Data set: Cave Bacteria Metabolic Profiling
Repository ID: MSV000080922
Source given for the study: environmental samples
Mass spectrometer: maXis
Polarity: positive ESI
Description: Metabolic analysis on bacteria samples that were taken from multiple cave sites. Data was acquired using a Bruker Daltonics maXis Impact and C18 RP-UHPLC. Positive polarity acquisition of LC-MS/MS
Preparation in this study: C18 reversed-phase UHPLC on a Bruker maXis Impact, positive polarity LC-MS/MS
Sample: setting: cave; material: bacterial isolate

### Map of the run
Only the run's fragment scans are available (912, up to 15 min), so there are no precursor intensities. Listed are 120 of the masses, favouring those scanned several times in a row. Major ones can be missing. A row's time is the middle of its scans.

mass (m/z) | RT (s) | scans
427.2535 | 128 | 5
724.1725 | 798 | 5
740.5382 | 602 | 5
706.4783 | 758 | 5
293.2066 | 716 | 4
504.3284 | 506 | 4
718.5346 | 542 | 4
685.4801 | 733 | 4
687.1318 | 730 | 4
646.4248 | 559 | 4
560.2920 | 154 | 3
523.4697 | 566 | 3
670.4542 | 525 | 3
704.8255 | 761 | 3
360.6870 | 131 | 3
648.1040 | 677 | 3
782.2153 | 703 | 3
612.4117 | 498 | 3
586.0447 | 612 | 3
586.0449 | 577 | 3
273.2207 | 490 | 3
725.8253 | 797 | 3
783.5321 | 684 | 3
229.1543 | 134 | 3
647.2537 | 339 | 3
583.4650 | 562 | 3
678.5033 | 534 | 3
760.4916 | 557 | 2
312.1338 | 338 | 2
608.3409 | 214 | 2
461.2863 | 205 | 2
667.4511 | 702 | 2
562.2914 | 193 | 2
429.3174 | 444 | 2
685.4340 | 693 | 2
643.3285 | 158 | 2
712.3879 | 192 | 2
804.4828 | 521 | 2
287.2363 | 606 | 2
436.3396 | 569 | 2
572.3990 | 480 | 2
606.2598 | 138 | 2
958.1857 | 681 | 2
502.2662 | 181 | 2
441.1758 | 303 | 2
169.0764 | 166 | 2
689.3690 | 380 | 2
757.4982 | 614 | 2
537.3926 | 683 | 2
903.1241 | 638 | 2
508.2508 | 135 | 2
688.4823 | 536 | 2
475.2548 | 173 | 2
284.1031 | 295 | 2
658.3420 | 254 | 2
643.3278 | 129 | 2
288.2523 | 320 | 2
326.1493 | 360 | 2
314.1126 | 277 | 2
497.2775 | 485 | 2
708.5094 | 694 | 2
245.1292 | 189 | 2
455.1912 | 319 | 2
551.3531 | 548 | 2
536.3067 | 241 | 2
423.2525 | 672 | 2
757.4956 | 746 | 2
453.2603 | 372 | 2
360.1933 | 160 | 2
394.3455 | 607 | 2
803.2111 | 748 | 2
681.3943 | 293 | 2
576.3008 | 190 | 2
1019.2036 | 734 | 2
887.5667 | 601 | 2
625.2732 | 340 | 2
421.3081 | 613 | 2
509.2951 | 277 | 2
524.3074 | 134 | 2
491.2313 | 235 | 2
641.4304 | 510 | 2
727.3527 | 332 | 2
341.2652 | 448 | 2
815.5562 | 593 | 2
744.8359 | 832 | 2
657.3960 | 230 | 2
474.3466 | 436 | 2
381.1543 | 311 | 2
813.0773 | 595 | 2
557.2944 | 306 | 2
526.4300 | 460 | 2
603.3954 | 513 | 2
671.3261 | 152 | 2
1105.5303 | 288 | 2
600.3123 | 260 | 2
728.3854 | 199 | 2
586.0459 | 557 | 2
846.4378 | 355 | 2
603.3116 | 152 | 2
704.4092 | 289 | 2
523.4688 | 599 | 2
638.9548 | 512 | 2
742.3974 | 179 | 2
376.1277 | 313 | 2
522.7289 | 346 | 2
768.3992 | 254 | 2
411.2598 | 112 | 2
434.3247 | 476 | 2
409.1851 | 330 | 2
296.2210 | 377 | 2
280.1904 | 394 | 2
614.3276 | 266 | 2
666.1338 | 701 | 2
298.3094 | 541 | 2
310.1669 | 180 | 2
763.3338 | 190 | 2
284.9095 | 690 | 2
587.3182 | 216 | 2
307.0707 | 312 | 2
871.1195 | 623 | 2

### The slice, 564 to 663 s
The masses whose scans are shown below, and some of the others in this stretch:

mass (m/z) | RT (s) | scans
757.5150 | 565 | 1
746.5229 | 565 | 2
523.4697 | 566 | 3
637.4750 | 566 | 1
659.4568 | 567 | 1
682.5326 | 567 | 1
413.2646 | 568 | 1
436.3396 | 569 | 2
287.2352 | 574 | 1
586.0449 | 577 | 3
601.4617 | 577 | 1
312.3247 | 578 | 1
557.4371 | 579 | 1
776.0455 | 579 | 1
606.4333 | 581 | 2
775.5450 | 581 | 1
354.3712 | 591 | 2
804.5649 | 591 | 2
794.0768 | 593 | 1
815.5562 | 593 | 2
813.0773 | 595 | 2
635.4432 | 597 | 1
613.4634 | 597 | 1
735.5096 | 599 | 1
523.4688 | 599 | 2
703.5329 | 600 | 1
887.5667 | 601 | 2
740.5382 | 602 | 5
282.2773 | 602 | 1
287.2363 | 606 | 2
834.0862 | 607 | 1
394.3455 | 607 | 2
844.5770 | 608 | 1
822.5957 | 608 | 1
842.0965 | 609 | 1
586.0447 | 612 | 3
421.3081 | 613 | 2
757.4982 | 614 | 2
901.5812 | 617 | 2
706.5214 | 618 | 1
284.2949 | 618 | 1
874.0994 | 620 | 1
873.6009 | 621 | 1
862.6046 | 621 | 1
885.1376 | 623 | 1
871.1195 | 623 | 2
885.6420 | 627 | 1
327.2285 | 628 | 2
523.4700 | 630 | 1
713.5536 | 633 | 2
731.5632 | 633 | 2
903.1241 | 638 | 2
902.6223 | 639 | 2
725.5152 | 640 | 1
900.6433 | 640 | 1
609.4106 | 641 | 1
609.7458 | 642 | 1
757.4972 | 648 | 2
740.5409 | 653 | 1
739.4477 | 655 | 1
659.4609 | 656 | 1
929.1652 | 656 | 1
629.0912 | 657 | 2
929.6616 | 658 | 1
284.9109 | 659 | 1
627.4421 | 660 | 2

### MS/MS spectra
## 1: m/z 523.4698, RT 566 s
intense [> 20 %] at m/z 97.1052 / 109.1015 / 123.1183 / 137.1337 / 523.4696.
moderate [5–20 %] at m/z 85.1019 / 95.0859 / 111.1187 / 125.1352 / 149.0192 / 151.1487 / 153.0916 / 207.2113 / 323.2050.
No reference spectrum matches. Candidate ion formulas, none certain: C33H63O4+ 0.41. By mass alone: 137.1337 C10H17+, 123.1183 C9H15+, 111.1187 C8H15+, 85.1019 C6H13+.

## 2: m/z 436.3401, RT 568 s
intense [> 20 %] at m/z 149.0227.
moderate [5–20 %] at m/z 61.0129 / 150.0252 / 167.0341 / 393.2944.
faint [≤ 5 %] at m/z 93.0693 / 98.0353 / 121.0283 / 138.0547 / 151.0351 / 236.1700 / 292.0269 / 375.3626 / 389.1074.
Tentative composition C26H46NO4+. Confidence 0.57.
Annotated peaks: m/z 93.0693 C7H9+ | m/z 121.0283 C7H5O2+ | m/z 149.0227 C8H5O3+ | m/z 167.0341 C8H7O4+

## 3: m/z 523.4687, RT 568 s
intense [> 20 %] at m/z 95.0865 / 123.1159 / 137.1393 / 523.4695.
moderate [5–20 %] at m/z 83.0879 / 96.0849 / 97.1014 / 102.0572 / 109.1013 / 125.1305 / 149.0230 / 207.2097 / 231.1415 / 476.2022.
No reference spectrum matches. Formula: undetermined. By mass alone: 97.1014 C7H13+, 95.0865 C7H11+.

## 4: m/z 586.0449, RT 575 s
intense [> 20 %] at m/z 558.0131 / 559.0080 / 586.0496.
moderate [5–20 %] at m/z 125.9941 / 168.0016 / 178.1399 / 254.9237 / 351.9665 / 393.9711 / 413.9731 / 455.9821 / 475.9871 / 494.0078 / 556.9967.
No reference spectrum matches. Formula: undetermined. Precursor loses C2H4 to 558.0131.

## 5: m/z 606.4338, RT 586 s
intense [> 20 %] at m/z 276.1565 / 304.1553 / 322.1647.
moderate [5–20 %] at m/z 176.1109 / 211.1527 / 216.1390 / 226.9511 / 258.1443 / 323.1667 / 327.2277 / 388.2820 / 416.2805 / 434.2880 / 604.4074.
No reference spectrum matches. Candidate ion formulas, none certain: C33H61NNaO7+ 0.09.

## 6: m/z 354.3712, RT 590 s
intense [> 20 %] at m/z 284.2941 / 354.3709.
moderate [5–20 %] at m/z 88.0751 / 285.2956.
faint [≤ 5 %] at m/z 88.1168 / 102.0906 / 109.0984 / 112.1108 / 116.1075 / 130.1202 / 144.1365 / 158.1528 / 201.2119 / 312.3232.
Likely formula C23H47NO ([M+H]+, ion C23H48NO+). Confidence 0.92. Likely class: Fatty Acyls.
Annotated peaks: m/z 88.0751 C4H10NO+ | m/z 102.0906 C5H12NO+ | m/z 116.1075 C6H14NO+ | m/z 144.1365 C8H18NO+ | m/z 158.1528 C9H20NO+ (loss of C14H28) | m/z 284.2941 C18H38NO+ (loss of C5H10) | m/z 312.3232 C20H42NO+ (loss of C3H6) | m/z 354.3709 C23H48NO+ (precursor)
Chance of each structure for C23H47NO [M+H]+: amylamine-C18:0, CCCCCCCCCCCCCCCCCC(=O)NCCCCC, p=23% | N-(3-methylbutyl)octadecanamide, CCCCCCCCCCCCCCCCCC(=O)NCCC(C)C, p=13% | CCCCCCCCCCCCCCCCCC(=O)NCC(C)CC (in silico), p=9% | something else, p=55%

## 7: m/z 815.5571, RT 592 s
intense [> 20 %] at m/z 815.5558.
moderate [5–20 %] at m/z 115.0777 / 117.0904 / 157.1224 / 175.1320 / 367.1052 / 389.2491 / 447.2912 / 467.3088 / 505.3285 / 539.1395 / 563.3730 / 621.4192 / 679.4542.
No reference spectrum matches. Formula: undetermined.

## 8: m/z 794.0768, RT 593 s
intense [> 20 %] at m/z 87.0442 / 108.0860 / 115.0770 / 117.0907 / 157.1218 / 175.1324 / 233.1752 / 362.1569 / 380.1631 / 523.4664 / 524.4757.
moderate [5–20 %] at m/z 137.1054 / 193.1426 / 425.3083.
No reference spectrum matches. Formula: undetermined. By mass alone: 115.0770 C6H11O2+, 87.0442 C4H7O2+.

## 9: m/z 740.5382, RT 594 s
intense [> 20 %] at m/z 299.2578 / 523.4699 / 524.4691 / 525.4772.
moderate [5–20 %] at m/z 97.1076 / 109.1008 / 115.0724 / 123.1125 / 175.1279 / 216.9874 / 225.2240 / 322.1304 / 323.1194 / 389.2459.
Tentative composition C38H79NO10P+. Another ion of the same compound would help confirm this. Confidence 0.63.
Annotated peaks: m/z 109.1008 C8H13+ | m/z 216.9874 C7H6O6P+ | m/z 225.2240 C15H29O+ | m/z 299.2578 C18H35O3+ | m/z 523.4699 C33H63O4+ | m/z 524.4691 C32H62NO4+

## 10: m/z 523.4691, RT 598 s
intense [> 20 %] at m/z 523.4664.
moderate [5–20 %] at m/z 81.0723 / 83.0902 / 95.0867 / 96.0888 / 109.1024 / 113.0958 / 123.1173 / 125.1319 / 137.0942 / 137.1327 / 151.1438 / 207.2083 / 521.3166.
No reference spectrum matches. Formula: undetermined. By mass alone: 125.1319 C9H17+, 109.1024 C8H13+, 95.0867 C7H11+.

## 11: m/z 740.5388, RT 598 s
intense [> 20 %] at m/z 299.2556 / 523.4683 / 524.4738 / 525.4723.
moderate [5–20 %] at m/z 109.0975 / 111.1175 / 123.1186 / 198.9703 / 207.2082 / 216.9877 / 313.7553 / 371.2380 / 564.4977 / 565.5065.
Tentative composition C38H79NO10P+.
Annotated peaks: m/z 111.1175 C8H15+ | m/z 123.1186 C9H15+ | m/z 216.9877 C7H6O6P+ | m/z 299.2556 C18H35O3+ | m/z 523.4683 C33H63O4+ | m/z 564.4977 C35H66NO4+

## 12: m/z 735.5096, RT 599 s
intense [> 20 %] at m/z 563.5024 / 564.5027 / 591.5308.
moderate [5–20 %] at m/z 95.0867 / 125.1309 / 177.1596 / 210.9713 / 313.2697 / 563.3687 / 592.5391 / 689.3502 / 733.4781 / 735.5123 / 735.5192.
Likely formula C39H75O10P ([M+H]+, ion C39H76O10P+). Confidence 0.75.
Annotated peaks: m/z 95.0867 C7H11+ | m/z 125.1309 C9H17+ | m/z 563.3687 C29H56O8P+ (loss of C10H20O2) | m/z 563.5024 C36H67O4+ (loss of C3H9O6P) | m/z 735.5123 C39H76O10P+ (precursor) | m/z 735.5192 C39H76O10P+ (precursor)

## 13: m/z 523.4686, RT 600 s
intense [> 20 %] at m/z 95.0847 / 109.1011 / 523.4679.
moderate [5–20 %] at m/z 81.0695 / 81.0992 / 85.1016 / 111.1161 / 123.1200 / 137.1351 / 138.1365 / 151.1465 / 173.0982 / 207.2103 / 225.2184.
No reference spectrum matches. Formula: undetermined. By mass alone: 111.1161 C8H15+, 85.1016 C6H13+.

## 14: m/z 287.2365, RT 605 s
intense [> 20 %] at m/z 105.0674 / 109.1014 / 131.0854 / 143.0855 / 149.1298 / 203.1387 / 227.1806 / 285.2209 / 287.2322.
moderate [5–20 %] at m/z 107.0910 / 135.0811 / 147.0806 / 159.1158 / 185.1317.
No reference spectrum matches. Candidate ion formulas, none certain: C20H31O+ 0.87. Under C20H31O+: peaks explained: 227.1806 C17H23+, 185.1317 C14H17+, 159.1158 C12H15+, 147.0806 C10H11O+, 143.0855 C11H11+, 135.0811 C9H11O+, 131.0854 C10H11+, 109.1014 C8H13+.

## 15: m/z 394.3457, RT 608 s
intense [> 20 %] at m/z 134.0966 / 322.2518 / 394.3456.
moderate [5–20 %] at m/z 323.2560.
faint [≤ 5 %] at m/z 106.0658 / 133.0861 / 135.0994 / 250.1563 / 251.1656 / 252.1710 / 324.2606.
Tentatively DODPA, CC(C)(C)CC(C)(C)c1ccc(Nc2ccc(C(C)(C)CC(C)(C)C)cc2)cc1 (C28H43N, [M+H]+). Confidence 0.69.
Annotated peaks: m/z 134.0966 C9H12N+ | m/z 322.2518 C23H32N+ (loss of C5H12) | m/z 394.3456 C28H44N+ (precursor)
Chance of each structure for C28H43N [M+H]+: DODPA, CC(C)(C)CC(C)(C)c1ccc(Nc2ccc(C(C)(C)CC(C)(C)C)cc2)cc1, p=69% | CCCCCC(C)(C)c1ccc(Nc2ccc(C(C)(C)CCCCC)cc2)cc1, p=12% | CCC(C)(C)C(C)(C)c1ccc(Nc2ccc(C(C)(C)C(C)(C)CC)cc2)cc1, p=4% | something else, p=15%

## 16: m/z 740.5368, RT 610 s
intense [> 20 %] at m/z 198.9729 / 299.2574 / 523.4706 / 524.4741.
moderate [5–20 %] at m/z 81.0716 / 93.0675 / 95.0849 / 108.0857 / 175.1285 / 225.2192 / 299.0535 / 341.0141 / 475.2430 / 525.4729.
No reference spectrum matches. Formula: undetermined. By mass alone: 81.0716 C6H9+.

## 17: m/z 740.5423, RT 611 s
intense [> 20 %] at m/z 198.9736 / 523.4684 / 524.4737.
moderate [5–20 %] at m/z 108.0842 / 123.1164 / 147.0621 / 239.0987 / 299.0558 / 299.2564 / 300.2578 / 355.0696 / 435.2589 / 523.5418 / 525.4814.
Tentative composition C38H79NO10P+. Confidence 0.56.
Annotated peaks: m/z 123.1164 C9H15+ | m/z 299.2564 C18H35O3+ | m/z 523.4684 C33H63O4+

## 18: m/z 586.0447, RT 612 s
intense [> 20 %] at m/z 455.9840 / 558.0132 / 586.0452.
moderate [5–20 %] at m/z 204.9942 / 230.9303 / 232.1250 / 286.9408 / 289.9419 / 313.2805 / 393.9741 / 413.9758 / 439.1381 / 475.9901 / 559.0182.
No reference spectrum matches. Formula: undetermined. Precursor loses C2H4 to 558.0132.

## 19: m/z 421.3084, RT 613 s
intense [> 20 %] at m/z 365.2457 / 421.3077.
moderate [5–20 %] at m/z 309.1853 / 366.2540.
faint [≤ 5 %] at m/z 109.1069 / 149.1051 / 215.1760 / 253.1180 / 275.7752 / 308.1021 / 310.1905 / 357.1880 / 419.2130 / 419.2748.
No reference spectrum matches. Formula: undetermined. Precursor loses C4H8 to 365.2457.

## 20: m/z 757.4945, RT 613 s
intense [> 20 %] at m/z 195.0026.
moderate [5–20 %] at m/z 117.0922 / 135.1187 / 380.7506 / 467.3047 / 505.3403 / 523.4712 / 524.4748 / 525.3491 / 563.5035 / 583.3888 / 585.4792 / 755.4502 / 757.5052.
Tentative composition C39H75NaO10P+. This scan alone may not settle the call. Confidence 0.52.
Annotated peaks: m/z 117.0922 C6H13O2+ | m/z 135.1187 C10H15+ | m/z 195.0026 C3H9NaO6P+ | m/z 467.3047 C26H43O7+ | m/z 757.5052 C39H75NaO10P+ (precursor)

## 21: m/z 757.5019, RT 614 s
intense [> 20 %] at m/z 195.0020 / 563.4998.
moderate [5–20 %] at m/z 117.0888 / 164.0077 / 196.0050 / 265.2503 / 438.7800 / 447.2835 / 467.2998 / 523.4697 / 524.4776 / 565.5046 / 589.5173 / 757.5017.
Likely formula C39H75O10P ([M+Na]+, ion C39H75NaO10P+). Confidence 0.75.
Annotated peaks: m/z 195.0020 C3H9NaO6P+ | m/z 757.5017 C39H75NaO10P+ (precursor)

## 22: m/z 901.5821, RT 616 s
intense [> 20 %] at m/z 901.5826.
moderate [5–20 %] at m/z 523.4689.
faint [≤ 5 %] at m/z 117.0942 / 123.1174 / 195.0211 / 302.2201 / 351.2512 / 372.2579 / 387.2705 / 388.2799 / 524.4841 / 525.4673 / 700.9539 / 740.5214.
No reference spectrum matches. Formula: undetermined. By mass alone: 123.1174 C9H15+.

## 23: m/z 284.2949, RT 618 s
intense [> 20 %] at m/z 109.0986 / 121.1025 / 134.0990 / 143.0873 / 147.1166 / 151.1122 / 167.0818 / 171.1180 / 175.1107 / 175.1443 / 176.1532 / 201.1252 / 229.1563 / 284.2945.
Tentative composition C18H38NO+. Some main peaks are unassigned, so the spectrum may be mixed.

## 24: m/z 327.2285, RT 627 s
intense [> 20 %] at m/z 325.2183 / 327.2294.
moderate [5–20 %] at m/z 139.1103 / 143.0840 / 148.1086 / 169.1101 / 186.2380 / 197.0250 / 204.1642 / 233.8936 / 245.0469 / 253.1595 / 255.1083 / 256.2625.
Tentative composition C20H32NaO2+. Another ion of the same compound would help confirm this. Some main peaks are unassigned, so the spectrum may be mixed.

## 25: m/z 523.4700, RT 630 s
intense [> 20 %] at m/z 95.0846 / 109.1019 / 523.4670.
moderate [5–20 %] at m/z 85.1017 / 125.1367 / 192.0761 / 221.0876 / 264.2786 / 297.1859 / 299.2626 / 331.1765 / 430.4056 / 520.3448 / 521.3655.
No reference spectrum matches. Formula: undetermined. By mass alone: 109.1019 C8H13+, 85.1017 C6H13+.

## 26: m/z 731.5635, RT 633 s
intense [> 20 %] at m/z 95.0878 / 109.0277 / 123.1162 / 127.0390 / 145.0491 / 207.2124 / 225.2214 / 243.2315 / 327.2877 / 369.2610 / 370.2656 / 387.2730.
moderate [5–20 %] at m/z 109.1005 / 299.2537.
Tentative composition C41H79O10+. Confidence 0.79.
Annotated peaks: m/z 109.0277 C6H5O2+ | m/z 109.1005 C8H13+ | m/z 123.1162 C9H15+ | m/z 127.0390 C6H7O3+ | m/z 145.0491 C6H9O4+ | m/z 207.2124 C15H27+ | m/z 225.2214 C15H29O+ | m/z 243.2315 C15H31O2+ | m/z 327.2877 C20H39O3+

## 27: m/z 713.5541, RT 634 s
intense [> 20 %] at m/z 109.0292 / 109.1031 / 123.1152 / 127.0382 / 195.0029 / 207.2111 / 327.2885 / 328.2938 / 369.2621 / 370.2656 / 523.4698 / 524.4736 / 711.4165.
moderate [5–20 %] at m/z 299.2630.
Tentative composition C41H77O9+. Another ion of the same compound would help confirm this. Confidence 0.77.
Annotated peaks: m/z 109.0292 C6H5O2+ | m/z 109.1031 C8H13+ | m/z 123.1152 C9H15+ | m/z 127.0382 C6H7O3+ | m/z 207.2111 C15H27+ | m/z 327.2885 C20H39O3+ | m/z 523.4698 C33H63O4+ (loss of C8H14O5)

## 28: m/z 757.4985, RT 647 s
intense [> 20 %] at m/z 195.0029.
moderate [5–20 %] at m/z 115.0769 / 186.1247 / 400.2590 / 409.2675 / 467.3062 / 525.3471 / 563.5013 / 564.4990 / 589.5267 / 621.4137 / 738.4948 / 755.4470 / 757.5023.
Likely formula C39H75O10P ([M+Na]+, ion C39H75NaO10P+). Confidence 0.75. Likely class: Glycerophospholipids.
Annotated peaks: m/z 115.0769 C6H11O2+ | m/z 195.0029 C3H9NaO6P+ | m/z 467.3062 C26H43O7+ | m/z 589.5267 C35H74O4P+ (loss of C4HNaO6) | m/z 757.5023 C39H75NaO10P+ (precursor)

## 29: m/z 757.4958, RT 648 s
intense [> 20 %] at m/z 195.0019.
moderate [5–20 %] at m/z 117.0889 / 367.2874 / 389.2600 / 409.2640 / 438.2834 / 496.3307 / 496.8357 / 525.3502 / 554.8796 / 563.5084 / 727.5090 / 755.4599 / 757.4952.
Tentative composition C39H75NaO10P+. Confidence 0.58.
Annotated peaks: m/z 367.2874 C22H39O4+ | m/z 525.3502 C26H54O8P+ | m/z 563.5084 C36H67O4+ (loss of C3H8NaO6P) | m/z 757.4952 C39H75NaO10P+ (precursor)

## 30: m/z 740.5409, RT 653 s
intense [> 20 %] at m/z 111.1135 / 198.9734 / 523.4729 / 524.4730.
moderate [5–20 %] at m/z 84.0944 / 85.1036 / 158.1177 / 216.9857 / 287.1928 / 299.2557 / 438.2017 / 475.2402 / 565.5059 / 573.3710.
Tentative composition C38H79NO10P+. Another ion of the same compound would help confirm this. Confidence 0.52.
Annotated peaks: m/z 158.1177 C8H16NO2+ | m/z 299.2557 C18H35O3+ | m/z 523.4729 C33H63O4+ | m/z 573.3710 C27H58O10P+ (loss of C11H21N)

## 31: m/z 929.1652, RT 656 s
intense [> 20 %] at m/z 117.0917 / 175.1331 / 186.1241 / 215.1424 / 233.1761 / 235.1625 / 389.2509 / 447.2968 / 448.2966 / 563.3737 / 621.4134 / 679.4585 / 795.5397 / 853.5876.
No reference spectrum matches. Formula: undetermined.

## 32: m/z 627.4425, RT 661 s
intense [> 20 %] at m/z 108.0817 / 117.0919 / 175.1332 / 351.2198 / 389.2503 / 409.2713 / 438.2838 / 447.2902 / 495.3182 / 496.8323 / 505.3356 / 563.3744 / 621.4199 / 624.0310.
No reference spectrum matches. Formula: undetermined. By mass alone: 108.0817 C7H10N+.

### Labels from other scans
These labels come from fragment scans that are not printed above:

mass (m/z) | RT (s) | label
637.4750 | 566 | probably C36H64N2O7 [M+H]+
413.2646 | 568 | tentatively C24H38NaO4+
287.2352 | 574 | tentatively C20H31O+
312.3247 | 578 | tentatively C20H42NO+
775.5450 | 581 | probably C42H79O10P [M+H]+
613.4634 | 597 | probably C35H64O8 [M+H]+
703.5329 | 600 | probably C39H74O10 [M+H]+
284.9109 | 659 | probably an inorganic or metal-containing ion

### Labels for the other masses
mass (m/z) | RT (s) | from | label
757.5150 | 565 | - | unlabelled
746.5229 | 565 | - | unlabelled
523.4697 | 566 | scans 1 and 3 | unlabelled
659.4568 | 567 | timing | probably [M+Na]+ of the molecule that gives 637.4750 (C36H64N2O7)
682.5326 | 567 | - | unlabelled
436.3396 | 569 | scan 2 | tentatively C26H46NO4+
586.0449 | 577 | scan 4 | unlabelled
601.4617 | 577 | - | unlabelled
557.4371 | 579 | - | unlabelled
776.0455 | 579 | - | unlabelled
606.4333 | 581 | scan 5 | unlabelled
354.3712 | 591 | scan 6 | probably C23H47NO [M+H]+
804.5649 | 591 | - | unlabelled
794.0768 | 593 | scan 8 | unlabelled
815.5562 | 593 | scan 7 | unlabelled
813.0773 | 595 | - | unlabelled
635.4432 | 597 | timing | probably [M+Na]+ of the molecule that gives 613.4634 (C35H64O8)
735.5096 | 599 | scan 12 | probably C39H75O10P [M+H]+
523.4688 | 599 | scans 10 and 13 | unlabelled
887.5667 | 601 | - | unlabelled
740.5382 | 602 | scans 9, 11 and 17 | tentatively C38H79NO10P+
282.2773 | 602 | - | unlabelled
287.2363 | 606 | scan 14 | unlabelled
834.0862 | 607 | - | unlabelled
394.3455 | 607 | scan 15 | tentatively DODPA, C28H43N [M+H]+, usually a lab contaminant
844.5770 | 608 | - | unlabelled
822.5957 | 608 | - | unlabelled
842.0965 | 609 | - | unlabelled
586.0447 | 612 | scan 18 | unlabelled
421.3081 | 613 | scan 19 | unlabelled
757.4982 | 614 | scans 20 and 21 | probably C39H75O10P [M+Na]+
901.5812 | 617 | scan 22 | unlabelled
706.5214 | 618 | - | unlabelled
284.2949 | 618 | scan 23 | tentatively C18H38NO+ (the spectrum may be mixed)
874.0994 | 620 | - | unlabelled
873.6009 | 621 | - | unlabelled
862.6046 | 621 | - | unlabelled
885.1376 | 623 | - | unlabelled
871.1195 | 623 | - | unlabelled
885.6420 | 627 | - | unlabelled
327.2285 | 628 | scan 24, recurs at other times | tentatively C20H32NaO2+ (the spectrum may be mixed) (perhaps background, or a peak's tail)
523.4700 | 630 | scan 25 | unlabelled
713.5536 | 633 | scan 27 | tentatively C41H77O9+
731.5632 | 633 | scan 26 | tentatively C41H79O10+
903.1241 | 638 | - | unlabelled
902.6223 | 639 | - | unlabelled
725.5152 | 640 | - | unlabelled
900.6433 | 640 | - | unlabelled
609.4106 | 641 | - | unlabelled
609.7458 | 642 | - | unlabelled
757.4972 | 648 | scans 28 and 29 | probably C39H75O10P [M+Na]+
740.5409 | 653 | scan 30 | tentatively C38H79NO10P+
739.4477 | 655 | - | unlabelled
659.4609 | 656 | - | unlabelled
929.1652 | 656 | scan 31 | unlabelled
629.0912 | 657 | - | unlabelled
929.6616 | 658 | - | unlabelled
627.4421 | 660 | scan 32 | unlabelled

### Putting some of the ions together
- At 566 s, 2 masses probably come from one molecule, C36H64N2O7: 637.4750 [M+H]+ and 659.4568 [M+Na]+.
- At 597 s, 2 masses probably come from one molecule, C35H64O8: 613.4634 [M+H]+ and 635.4432 [M+Na]+.